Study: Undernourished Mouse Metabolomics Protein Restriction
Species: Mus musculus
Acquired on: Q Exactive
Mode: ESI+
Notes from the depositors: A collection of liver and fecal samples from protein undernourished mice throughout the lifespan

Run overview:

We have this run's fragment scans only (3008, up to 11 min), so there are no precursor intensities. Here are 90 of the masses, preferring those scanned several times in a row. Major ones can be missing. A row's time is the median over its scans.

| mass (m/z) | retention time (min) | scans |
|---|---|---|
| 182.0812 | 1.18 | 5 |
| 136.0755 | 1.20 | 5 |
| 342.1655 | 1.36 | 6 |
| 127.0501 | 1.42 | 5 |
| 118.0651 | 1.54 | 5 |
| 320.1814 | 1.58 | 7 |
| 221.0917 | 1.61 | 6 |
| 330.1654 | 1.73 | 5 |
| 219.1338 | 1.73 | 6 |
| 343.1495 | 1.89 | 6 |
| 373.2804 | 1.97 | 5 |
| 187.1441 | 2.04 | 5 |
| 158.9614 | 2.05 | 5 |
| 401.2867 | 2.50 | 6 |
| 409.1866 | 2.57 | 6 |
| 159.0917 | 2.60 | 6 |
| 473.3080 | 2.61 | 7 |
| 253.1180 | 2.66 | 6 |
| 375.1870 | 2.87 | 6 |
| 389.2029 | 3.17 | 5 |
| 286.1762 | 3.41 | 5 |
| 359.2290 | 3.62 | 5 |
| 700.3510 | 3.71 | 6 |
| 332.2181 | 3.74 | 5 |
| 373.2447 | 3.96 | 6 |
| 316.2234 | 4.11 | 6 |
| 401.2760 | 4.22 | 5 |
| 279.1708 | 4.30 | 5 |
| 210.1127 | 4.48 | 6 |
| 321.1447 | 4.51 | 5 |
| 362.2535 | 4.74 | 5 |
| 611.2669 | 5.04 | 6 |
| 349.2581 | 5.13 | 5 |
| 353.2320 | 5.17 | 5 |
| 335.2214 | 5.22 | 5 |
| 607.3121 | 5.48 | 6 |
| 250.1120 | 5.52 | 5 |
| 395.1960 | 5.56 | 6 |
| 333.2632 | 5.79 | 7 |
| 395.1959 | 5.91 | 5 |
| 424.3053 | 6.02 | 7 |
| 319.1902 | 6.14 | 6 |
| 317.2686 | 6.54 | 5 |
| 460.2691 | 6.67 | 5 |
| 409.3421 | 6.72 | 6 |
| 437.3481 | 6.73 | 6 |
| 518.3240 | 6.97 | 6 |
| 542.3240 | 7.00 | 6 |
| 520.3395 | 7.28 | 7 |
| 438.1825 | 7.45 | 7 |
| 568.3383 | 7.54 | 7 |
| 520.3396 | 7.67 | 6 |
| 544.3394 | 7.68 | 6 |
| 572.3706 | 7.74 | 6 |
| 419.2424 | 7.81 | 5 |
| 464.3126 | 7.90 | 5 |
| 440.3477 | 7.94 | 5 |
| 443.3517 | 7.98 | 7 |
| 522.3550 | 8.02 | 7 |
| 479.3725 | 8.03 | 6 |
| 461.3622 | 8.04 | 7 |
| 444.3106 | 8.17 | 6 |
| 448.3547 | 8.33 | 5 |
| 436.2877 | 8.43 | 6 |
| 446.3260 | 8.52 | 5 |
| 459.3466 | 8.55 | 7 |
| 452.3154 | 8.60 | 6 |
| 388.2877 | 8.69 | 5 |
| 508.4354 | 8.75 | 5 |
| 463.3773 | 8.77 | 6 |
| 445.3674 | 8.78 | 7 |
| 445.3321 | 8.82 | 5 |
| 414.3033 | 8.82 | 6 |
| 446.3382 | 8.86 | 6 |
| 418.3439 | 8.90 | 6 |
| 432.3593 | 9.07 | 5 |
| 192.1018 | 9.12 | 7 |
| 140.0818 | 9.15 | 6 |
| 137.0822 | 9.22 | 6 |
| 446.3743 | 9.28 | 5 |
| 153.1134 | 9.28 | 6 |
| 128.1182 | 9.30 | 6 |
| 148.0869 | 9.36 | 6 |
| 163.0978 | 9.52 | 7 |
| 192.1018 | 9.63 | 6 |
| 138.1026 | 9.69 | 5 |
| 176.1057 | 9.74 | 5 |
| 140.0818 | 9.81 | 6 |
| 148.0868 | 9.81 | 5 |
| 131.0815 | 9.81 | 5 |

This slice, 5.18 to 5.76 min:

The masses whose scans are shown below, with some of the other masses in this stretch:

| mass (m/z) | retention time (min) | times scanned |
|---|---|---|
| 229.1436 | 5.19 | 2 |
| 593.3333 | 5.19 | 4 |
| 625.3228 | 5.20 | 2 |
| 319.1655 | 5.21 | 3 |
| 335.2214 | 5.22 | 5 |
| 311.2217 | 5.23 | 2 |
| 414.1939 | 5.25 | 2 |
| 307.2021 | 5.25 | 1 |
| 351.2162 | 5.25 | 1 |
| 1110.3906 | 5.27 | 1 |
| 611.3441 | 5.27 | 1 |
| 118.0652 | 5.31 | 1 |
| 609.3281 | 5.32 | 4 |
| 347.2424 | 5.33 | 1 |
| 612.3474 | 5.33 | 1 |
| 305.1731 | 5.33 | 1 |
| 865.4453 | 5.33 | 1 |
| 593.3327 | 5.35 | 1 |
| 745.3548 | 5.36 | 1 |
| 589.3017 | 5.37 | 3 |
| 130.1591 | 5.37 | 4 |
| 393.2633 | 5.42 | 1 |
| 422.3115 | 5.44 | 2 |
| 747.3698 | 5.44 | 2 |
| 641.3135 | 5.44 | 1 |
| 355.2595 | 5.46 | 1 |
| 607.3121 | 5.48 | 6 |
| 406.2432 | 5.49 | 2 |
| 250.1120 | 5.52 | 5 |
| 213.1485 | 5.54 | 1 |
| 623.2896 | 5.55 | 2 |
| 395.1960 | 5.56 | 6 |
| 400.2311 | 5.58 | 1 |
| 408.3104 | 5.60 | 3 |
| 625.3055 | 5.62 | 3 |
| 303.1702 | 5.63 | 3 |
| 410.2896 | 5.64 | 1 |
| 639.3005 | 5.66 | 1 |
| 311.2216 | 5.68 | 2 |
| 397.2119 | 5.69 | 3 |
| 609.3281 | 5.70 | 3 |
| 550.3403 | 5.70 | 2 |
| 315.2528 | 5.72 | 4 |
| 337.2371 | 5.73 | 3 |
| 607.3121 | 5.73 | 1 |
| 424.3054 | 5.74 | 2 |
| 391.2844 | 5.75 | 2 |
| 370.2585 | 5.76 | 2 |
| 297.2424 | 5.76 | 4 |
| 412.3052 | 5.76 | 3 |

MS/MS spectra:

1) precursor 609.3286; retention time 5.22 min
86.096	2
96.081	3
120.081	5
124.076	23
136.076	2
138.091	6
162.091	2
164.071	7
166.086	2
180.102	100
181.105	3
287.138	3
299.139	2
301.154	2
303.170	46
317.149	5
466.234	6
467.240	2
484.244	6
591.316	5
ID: Ion C33H45N4O7+, likely [M+H]+ of C33H44N4O7; structure open. Confidence 0.94.

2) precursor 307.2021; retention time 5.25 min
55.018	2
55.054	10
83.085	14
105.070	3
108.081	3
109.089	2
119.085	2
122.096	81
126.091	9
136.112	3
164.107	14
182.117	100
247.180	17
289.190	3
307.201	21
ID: Precursor loses C2H4O2 to 247.180. Best ion formula, uncertain: C17H27N2O3+. Confidence 0.51.

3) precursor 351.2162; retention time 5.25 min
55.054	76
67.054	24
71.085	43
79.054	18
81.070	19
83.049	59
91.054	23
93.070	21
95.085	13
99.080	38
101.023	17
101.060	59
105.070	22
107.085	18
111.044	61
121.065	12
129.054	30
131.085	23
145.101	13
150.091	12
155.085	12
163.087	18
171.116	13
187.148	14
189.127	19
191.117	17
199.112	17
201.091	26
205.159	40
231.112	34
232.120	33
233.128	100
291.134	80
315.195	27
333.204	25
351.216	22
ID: Precursor loses 2 H2O to 315.195, C6H10O4 to 205.159. Ion C20H31O5+, likely [M+H]+ of C20H30O5; structure open. Confidence 0.78.
Chance of each structure for C20H30O5 [M+H]+:
- PGI3, CCC=CCC(O)C=CC1C(O)CC2OC(=CCCCC(=O)O)CC21 15%
- something else 85%

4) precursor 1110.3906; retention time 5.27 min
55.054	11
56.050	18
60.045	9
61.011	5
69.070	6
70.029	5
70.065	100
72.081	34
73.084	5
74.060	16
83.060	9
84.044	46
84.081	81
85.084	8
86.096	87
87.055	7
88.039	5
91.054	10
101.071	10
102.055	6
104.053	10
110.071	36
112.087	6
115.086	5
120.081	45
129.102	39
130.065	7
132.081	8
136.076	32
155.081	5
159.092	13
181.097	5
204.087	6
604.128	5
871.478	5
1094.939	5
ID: Low-mass fragments fit 120.081 C8H10N+, 86.096 C5H12N+, 84.081 C5H10N+, 84.044 C4H6NO+, 70.065 C4H8N+. Commonly read as 120.081 (phenylalanine immonium), 86.096 (leucine or isoleucine immonium), 84.081 (lysine or pipecolate immonium), though other structures fit.

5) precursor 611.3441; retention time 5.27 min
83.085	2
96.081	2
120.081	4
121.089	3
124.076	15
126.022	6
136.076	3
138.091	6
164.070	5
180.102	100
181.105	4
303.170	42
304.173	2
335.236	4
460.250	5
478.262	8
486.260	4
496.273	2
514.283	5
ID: Best ion formula, uncertain: C33H47N4O7+. This ion alone may not settle the call. Confidence 0.61.

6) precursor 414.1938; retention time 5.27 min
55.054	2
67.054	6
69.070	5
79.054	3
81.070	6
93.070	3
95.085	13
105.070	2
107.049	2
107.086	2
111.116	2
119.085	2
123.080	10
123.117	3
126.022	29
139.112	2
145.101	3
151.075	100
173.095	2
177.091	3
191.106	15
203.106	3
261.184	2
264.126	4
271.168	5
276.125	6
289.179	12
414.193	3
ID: Fragments: 191.106 C12H15O2+, 151.075 C9H11O2+, 126.022 C2H8NO3S+, 95.085 C7H11+. Ion C20H32NO6S+, likely [M+H]+ of C20H31NO6S; structure open. Confidence 0.95. Likely class: Benzopyrans.
Chance of each structure for C20H31NO6S [M+H]+:
- Cc1c(O)cc2c(c1C)OC(C)(CCCC(C)C(=O)NCCS(=O)(=O)O)CC2 (in silico) 21%
- something else 79%

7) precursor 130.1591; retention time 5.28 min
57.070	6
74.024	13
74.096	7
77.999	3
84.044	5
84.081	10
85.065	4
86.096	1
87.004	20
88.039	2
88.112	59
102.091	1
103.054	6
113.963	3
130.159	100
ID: The ion is C8H20N+. Confidence 1.00.

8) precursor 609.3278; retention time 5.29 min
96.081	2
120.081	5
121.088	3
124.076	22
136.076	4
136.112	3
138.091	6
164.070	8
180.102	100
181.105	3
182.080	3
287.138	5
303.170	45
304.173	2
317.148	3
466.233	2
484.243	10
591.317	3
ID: Ion C33H45N4O7+, likely [M+H]+ of C33H44N4O7; structure open. Confidence 0.95. Likely class: Tetrapyrroles and derivatives.

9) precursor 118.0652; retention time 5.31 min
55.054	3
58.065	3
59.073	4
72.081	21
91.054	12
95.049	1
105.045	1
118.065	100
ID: Precursor loses HCN to 91.054. The ion is C8H8N+.

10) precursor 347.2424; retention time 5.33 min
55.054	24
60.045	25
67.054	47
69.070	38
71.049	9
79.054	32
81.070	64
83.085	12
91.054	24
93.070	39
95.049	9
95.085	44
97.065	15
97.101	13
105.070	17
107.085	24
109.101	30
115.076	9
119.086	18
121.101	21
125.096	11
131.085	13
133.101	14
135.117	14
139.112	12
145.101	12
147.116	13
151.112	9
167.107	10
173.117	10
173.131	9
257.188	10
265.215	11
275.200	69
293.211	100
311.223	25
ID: Precursor loses 3 H2O to 293.211. Ion C18H35O6+, likely [M+H]+ of C18H34O6; structure open. Confidence 0.98. Likely class: Fatty Acyls.

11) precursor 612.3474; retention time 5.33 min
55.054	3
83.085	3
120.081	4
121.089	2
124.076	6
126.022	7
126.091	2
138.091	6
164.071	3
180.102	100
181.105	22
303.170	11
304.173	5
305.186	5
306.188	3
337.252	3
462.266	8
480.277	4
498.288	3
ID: Low-mass fragments fit 138.091 C8H12NO+, 124.076 C7H10NO+.

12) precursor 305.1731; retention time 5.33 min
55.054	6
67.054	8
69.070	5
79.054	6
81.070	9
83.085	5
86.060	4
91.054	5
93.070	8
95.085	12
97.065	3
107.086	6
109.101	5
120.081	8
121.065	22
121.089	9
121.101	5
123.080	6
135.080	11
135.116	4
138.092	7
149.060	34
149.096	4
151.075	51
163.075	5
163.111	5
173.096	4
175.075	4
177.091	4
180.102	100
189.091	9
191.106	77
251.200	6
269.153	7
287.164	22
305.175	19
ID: Best ion formula, uncertain: C18H25O4+. Confidence 0.53.

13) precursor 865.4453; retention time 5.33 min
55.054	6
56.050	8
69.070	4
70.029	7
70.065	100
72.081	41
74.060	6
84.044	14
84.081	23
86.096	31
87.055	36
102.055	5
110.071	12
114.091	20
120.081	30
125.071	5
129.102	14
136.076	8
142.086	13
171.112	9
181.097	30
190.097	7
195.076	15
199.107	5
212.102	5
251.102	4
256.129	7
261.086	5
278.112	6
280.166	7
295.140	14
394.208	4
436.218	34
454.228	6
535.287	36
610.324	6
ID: Low-mass fragments fit 120.081 C8H10N+, 87.055 C3H7N2O+, 86.096 C5H12N+, 72.081 C4H10N+, 70.065 C4H8N+. Commonly read as 120.081 (phenylalanine immonium), 86.096 (leucine or isoleucine immonium), 70.065 (proline immonium), though other structures fit.

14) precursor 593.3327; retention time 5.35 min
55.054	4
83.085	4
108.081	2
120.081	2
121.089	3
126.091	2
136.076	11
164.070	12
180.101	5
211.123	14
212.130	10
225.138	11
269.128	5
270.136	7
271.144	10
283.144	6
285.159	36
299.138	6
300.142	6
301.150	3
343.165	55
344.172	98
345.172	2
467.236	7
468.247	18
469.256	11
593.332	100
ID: Fragment formulas: 468.247 C26H34N3O5+, 343.165 C19H23N2O4+, 285.159 C17H21N2O2+, 211.123 C14H15N2+. Ion C33H45N4O6+, likely [M+H]+ of C33H44N4O6; structure open. Confidence 0.74.
Chance of each structure for C33H44N4O6 [M+H]+:
- CCC1=C(C)C(CC2=NC(=Cc3[nH]c(CC4NC(=O)C(C)C4CC)c(C)c3CCC(=O)O)C(CCC(=O)O)=C2C)NC1=O (in silico) 17%
- something else 83%

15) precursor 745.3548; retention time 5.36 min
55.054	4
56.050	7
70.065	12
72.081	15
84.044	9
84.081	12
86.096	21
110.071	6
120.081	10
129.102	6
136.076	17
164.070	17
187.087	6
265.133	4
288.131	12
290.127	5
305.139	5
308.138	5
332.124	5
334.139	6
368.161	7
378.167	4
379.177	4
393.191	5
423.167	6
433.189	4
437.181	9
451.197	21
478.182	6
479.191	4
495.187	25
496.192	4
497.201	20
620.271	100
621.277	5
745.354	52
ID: Best ion formula, uncertain: C39H49N6O9+. Confidence 0.55.

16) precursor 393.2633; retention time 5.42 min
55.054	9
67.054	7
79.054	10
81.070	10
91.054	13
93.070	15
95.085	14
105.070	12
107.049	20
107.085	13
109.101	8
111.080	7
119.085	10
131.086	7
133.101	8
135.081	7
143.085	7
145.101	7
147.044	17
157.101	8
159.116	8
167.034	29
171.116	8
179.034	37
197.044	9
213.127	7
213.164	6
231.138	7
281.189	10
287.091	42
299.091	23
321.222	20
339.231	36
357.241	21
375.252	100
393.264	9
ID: Precursor loses H2O to 375.252, 3 H2O to 339.231. Fragments: 375.252 C23H35O4+, 179.034 C9H7O4+. Ion C23H37O5+, likely [M+H]+ of C23H36O5; structure open. Confidence 0.89.
Chance of each structure for C23H36O5 [M+H]+:
- CC(CC(=O)O)C1CCC2C3C(=O)CC4CC(O)CCC4(C)C3CC(O)C12C 17%
- 20,22-dihydrodigoxigenin, CC12CCC(O)CC1CCC1C2CC(O)C2(C)C(C3COC(=O)C3)CCC12O 12%
- something else 71%

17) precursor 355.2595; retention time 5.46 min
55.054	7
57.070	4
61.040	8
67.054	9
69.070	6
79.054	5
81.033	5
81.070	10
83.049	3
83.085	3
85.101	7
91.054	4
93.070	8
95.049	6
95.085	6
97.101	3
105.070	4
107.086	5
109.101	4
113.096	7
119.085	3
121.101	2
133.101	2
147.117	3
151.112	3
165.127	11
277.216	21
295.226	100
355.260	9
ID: Candidate ion formulas, none certain: C19H35N2O4+, score 0.62. Top candidate: [M+H]+ of C19H34N2O4. Under C19H35N2O4+: fragments: 295.226 C18H31O3+, 277.216 C18H29O2+, 165.127 C11H17O+.

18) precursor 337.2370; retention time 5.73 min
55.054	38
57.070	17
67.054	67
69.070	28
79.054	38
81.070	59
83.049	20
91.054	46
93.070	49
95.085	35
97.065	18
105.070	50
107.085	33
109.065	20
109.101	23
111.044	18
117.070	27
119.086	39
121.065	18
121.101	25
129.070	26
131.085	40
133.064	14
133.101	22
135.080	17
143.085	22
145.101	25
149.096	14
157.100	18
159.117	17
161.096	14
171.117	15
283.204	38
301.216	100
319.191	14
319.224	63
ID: Precursor loses 2 H2O to 301.216, 3 H2O to 283.204. Ion C20H33O4+, likely [M+H]+ of C20H32O4; structure open. Confidence 0.74.
Chance of each structure for C20H32O4 [M+H]+:
- PGB1, CCCCCC(O)C=CC1=C(CCCCCCC(=O)O)C(=O)CC1 16%
- something else 84%

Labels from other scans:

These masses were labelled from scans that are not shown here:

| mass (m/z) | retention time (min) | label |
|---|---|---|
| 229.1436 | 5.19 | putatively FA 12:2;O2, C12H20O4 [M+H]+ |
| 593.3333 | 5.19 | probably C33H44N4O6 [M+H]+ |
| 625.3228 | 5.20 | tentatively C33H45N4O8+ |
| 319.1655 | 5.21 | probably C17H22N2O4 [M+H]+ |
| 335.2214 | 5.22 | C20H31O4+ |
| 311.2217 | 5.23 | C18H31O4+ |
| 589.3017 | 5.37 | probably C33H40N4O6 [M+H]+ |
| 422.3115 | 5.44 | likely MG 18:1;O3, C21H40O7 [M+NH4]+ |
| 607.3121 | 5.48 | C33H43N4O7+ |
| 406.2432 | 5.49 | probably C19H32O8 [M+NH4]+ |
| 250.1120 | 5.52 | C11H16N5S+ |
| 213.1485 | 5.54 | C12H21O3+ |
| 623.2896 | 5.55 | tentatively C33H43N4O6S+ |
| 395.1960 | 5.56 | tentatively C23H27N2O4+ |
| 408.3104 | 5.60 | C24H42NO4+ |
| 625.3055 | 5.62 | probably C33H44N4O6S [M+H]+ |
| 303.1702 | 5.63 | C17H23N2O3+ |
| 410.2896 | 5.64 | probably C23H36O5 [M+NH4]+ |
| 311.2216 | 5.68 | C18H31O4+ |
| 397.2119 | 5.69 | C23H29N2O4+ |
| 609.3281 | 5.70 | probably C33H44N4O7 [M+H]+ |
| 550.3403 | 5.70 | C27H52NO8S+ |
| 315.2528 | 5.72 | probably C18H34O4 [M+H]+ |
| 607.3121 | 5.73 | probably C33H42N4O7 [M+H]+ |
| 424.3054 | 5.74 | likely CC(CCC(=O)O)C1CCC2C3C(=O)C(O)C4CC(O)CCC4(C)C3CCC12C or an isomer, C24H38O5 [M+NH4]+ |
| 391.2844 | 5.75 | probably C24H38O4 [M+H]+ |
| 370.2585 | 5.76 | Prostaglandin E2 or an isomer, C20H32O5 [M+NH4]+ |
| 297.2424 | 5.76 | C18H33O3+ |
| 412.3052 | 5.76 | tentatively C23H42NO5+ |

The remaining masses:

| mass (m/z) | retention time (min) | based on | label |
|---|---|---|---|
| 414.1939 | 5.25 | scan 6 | probably C20H31NO6S [M+H]+ |
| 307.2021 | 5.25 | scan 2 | tentatively C17H27N2O3+ |
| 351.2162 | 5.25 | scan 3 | probably C20H30O5 [M+H]+ |
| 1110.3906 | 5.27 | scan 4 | unlabelled |
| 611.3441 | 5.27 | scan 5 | tentatively C33H47N4O7+ |
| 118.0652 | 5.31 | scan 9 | probably C8H8N+ |
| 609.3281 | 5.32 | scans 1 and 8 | probably C33H44N4O7 [M+H]+ |
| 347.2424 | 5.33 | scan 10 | probably C18H34O6 [M+H]+ |
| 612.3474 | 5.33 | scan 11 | unlabelled |
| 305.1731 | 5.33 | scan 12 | tentatively C18H25O4+ |
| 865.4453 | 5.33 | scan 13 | unlabelled |
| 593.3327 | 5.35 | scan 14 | probably C33H44N4O6 [M+H]+ |
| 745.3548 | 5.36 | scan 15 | tentatively C39H49N6O9+ |
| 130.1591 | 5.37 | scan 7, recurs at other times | C8H20N+ (perhaps background, or a peak's tail) |
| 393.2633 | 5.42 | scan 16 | probably C23H36O5 [M+H]+ |
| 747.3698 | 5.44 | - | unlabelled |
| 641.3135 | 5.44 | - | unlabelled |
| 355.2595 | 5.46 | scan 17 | unlabelled |
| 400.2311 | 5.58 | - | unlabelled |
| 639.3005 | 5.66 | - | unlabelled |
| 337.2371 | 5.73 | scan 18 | probably C20H32O4 [M+H]+ |